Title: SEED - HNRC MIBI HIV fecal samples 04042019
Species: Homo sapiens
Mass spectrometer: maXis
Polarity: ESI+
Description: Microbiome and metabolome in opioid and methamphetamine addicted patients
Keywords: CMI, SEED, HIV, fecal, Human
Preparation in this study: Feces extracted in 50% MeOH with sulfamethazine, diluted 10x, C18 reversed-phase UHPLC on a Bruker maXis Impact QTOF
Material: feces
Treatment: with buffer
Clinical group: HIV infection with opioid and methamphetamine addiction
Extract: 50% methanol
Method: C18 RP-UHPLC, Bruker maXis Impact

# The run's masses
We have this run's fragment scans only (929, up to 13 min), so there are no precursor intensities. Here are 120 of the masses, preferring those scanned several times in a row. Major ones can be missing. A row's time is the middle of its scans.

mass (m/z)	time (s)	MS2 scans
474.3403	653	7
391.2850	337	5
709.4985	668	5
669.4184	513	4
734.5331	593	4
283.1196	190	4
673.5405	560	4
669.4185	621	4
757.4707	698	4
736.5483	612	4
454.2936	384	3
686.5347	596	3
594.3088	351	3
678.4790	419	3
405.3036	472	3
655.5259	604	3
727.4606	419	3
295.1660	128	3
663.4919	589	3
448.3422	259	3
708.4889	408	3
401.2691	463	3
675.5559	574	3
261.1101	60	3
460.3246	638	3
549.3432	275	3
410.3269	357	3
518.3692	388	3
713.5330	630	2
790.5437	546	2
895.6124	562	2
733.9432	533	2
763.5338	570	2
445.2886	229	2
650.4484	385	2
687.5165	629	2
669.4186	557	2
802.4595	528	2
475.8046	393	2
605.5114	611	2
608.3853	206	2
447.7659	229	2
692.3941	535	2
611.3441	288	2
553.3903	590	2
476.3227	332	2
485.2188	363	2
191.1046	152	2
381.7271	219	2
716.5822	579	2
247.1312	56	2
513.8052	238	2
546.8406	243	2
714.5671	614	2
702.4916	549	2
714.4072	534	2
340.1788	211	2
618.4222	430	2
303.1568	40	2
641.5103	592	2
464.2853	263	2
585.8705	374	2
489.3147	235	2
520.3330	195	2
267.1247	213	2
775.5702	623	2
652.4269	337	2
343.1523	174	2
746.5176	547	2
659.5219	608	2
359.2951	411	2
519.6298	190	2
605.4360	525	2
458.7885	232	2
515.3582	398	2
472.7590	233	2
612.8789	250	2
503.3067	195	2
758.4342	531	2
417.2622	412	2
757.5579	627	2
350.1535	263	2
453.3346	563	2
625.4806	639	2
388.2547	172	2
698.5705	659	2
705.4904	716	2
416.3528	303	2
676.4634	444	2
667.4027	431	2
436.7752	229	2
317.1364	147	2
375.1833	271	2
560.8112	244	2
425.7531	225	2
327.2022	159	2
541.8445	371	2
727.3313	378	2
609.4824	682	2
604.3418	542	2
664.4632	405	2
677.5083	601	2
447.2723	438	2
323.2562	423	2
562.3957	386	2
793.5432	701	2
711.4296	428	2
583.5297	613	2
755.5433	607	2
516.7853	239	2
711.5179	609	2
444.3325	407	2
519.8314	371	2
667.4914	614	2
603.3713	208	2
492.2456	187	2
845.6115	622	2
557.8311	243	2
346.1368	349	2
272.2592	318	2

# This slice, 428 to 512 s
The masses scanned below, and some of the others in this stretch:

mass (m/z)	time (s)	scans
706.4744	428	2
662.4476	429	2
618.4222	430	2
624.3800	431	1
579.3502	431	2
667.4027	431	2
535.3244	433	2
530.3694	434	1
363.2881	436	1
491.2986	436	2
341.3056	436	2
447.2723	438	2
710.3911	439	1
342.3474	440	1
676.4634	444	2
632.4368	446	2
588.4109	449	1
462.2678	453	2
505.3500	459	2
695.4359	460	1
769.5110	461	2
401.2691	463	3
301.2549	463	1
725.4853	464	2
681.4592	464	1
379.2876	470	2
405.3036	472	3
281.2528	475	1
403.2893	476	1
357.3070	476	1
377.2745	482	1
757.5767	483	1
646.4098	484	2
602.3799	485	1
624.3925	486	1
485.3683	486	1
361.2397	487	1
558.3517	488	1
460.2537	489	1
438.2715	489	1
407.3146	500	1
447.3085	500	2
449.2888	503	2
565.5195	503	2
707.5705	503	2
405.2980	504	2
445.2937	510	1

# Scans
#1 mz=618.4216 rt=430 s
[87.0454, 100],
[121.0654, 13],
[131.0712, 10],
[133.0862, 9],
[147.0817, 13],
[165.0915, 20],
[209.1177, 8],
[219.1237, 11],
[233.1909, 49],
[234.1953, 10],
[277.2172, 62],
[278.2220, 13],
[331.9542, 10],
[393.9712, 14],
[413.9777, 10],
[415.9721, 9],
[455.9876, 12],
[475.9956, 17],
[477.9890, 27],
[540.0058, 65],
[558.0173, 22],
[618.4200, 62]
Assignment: Low-mass fragments fit 131.0712 C6H11O3+, 87.0454 C4H7O2+.

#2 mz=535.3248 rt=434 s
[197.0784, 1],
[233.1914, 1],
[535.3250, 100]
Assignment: Ion formula probably C28H48NaO8+. A better scan would help confirm this.
Fragment ions:
- 197.0784 C8H14NaO4+
- 233.1914 C16H25O+
- 535.3250 C28H48NaO8+ precursor

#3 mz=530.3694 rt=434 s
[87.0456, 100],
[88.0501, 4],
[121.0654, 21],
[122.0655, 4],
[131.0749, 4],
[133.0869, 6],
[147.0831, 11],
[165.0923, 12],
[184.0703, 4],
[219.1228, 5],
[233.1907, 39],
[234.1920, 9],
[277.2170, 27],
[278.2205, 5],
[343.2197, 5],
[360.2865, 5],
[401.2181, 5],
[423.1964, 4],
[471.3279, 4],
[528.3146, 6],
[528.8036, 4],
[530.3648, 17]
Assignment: The ion is C28H52NO8+. A better scan would help confirm this.

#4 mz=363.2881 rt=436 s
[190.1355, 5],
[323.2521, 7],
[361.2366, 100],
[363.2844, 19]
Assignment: The ion is C21H40NaO3+. Another ion of the same compound would help confirm this. Some main peaks are unassigned, so the spectrum may be mixed.

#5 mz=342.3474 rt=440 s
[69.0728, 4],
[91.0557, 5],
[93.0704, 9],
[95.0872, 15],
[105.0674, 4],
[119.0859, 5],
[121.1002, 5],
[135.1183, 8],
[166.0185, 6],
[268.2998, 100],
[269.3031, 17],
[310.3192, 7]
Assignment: Low-mass fragments fit 135.1183 C10H15+, 93.0704 C7H9+. Tentative formulas, best first: C20H44N3O+ 0.13.

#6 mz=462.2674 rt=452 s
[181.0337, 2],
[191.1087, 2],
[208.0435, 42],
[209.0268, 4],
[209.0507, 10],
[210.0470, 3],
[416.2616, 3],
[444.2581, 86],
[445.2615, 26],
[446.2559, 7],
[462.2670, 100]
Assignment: Neutral losses: H2O to 444.2581. Tentative formulas, best first: C26H40NO4S+ 0.74. The first would be C26H39NO4S as [M+H]+. If C26H40NO4S+: fragments: 444.2581 C26H38NO3S+, 208.0435 C10H10NO2S+.

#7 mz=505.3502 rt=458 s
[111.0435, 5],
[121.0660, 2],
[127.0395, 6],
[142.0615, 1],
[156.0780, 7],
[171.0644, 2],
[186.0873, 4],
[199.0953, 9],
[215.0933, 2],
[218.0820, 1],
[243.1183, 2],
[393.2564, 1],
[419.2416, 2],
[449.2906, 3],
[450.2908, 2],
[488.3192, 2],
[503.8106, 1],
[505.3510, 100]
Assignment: Likely formula C28H50O6 ([M+Na]+, ion C28H50NaO6+).
Fragment ions:
- 121.0660 C8H9O+
- 127.0395 C6H7O3+
- 171.0644 C6H12NaO4+
- 199.0953 C8H16NaO4+
- 215.0933 C10H15O5+
- 419.2416 C22H36NaO6+
- 449.2906 C24H42NaO6+
- 505.3510 C28H50NaO6+ precursor

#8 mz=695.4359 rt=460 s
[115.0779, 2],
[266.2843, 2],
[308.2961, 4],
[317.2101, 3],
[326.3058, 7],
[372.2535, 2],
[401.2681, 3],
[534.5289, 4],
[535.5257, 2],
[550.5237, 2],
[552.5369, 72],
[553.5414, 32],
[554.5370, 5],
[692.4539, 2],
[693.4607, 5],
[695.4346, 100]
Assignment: The ion is C36H64NaO11+. Another ion of the same compound would help confirm this. Some main peaks are unassigned, so the spectrum may be mixed.

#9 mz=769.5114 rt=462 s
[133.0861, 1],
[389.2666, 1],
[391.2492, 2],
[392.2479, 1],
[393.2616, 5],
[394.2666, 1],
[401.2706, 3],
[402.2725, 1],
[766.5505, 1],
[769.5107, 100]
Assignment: Ion formula probably C42H73O12+.
Fragment ions:
- 391.2492 C23H35O5+
- 393.2616 C30H33+
- 401.2706 C25H37O4+
- 769.5107 C42H73O12+ precursor
Chance of each structure for C42H72O12 [M+H]+:
- 0.38 COC1C(C)C(C(C)C2OC3(CCC(C)(C4CCC(C)(C5OC(C6OC(C)(OC)C(C)CC6C)CC5C)O4)O3)CC(O)C2C)OC(O)(C(C)C(=O)O)C1C
- 0.62 other

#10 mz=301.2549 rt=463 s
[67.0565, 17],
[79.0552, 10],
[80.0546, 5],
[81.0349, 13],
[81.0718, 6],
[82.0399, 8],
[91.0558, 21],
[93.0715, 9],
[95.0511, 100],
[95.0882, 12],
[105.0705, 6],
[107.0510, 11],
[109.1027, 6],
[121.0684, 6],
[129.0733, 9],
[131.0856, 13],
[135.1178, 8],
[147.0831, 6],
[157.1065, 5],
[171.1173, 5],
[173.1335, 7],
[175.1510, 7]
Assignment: Low-mass fragments fit 173.1335 C13H17+, 171.1173 C13H15+, 135.1178 C10H15+, 109.1027 C8H13+, 105.0705 C8H9+, 82.0399 C3H4N3+, 81.0349 C5H5O+, 79.0552 C6H7+. Tentative formulas, best first: C18H34FO2+ 0.13.

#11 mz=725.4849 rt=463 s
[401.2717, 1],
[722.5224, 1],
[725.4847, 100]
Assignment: Ion formula probably C38H70NaO11+. Another ion of the same compound would help confirm this.

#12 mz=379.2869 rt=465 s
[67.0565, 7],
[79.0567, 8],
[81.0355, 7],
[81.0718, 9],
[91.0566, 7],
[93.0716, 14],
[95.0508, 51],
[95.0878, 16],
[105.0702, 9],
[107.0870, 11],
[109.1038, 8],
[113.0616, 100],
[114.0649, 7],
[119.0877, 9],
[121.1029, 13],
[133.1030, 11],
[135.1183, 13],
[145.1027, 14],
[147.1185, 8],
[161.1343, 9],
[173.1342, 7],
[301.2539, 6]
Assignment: Low-mass fragments fit 173.1342 C13H17+, 147.1185 C11H15+, 145.1027 C11H13+, 135.1183 C10H15+, 107.0870 C8H11+, 105.0702 C8H9+.

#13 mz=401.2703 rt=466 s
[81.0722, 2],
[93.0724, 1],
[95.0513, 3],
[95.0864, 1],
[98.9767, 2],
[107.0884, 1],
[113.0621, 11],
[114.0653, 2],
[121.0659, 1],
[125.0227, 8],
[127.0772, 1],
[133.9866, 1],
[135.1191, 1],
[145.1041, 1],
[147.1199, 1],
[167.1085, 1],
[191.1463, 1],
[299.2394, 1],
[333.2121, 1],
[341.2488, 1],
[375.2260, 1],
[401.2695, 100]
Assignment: Low-mass fragments fit 167.1085 C10H15O2+, 121.0659 C8H9O+, 95.0864 C7H11+.

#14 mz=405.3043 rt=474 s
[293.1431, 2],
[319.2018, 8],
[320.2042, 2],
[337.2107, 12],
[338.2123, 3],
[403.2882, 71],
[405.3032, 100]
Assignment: Tentative formulas, best first: C22H45O4S+ 0.09.

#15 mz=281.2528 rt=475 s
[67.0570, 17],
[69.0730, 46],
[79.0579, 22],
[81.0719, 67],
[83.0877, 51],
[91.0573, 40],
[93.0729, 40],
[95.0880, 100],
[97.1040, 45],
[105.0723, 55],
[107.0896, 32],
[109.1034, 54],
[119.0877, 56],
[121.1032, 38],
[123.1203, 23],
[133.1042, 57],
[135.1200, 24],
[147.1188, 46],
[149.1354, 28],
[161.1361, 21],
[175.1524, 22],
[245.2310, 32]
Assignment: Unknown.

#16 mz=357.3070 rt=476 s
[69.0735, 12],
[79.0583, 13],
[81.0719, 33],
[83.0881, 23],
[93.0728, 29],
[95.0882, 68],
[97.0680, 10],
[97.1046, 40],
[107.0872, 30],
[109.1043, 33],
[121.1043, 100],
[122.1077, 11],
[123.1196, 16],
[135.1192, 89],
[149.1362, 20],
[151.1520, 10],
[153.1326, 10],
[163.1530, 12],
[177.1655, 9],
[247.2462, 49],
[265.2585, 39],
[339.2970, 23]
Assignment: Neutral losses: H2O to 339.2970.

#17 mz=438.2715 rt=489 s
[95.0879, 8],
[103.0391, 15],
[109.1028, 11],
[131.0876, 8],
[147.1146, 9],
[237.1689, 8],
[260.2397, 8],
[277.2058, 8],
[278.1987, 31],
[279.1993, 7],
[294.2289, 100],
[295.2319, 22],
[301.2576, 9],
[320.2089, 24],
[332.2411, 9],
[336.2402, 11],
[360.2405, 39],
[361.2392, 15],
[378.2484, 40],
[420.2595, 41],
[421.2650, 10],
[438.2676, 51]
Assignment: Tentative formulas, best first: C20H40NO9+ 0.90. The first would be C20H39NO9 as [M+H]+. If C20H40NO9+: fragment formulas: 420.2595 C20H38NO8+, 378.2484 C18H36NO7+, 360.2405 C18H34NO6+, 336.2402 C16H34NO6+, 320.2089 C15H30NO6+, 294.2289 C14H32NO5+, 278.1987 C13H28NO5+, 260.2397 C18H30N+, 103.0391 C4H7O3+.

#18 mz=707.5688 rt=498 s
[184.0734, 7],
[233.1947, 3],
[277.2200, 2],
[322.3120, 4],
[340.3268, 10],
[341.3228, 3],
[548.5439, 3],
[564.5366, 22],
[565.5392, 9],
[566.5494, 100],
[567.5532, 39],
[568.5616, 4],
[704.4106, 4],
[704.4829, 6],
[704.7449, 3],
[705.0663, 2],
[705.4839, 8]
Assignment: The ion is C38H80N2O7P+.

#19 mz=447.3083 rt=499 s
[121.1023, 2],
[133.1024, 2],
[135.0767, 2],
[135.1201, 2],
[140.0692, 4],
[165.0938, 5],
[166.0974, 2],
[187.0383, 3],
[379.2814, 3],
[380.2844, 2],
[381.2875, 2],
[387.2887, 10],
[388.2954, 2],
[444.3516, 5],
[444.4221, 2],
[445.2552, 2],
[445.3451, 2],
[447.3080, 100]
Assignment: Neutral losses: C2H4O2 to 387.2887. Low-mass fragments fit 121.1023 C9H13+.

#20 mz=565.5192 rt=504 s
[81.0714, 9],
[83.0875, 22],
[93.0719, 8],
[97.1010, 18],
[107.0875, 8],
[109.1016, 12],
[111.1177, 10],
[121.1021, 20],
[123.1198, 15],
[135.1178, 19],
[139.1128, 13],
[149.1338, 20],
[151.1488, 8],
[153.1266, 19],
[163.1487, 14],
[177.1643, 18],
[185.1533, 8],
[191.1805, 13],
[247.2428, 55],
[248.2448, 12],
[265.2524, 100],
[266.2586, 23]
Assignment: The ion is C36H69O4+. Class: Fatty Acyls.
Fragment ions:
- 97.1010 C7H13+
- 109.1016 C8H13+
- 111.1177 C8H15+
- 121.1021 C9H13+
- 135.1178 C10H15+
- 139.1128 C9H15O+
- 149.1338 C11H17+
- 151.1488 C11H19+
- 163.1487 C12H19+
- 177.1643 C13H21+
- 191.1805 C14H23+
- 247.2428 C18H31+
- 265.2524 C18H33O+

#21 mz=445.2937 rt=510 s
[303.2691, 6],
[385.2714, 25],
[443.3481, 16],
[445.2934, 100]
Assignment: Ion formula probably C25H42NaO5+.
Fragment ions:
- 385.2714 C23H38NaO3+
- 445.2934 C25H42NaO5+ precursor

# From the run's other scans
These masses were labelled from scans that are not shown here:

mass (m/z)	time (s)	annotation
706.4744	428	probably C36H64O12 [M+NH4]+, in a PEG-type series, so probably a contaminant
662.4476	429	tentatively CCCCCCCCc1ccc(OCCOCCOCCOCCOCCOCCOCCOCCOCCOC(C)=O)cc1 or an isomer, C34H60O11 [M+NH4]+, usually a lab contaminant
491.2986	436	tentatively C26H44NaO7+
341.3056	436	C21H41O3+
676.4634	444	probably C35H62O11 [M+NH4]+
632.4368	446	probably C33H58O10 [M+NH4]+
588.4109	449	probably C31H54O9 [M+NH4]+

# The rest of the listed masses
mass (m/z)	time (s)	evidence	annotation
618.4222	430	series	likely a PEG-type polymer or detergent, in a series with steps of C2H4O
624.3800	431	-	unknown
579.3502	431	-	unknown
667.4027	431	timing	probably [M+Na]+ of the molecule that gives 662.4476 (C34H60O11), usually a lab contaminant
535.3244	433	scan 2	tentatively C28H48NaO8+
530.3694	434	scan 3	probably C28H52NO8+, in a PEG-type series, so probably a contaminant
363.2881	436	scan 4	probably C21H40NaO3+ (the spectrum may be mixed)
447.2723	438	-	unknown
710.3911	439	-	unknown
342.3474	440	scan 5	unknown
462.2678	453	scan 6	unknown
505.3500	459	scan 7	probably C28H50O6 [M+Na]+
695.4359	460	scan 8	probably C36H64NaO11+ (the spectrum may be mixed)
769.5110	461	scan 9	tentatively C42H73O12+
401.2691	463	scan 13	unknown
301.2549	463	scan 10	unknown
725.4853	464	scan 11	tentatively C38H70NaO11+
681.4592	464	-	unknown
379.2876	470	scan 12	unknown
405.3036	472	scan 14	unknown
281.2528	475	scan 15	unknown
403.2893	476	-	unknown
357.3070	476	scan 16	unknown
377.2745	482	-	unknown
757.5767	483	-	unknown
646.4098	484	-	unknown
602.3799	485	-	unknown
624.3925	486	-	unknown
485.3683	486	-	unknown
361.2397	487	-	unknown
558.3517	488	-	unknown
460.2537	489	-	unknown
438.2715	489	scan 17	unknown
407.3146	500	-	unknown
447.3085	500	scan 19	unknown
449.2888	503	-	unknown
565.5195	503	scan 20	C36H69O4+
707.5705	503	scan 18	probably C38H80N2O7P+
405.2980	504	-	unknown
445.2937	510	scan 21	tentatively C25H42NaO5+

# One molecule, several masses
- At 429 s, 2 masses probably come from one molecule, tentatively CCCCCCCCc1ccc(OCCOCCOCCOCCOCCOCCOCCOCCOCCOC(C)=O)cc1 or an isomer (C34H60O11), usually a lab contaminant: 662.4476 [M+NH4]+ and 667.4027 [M+Na]+.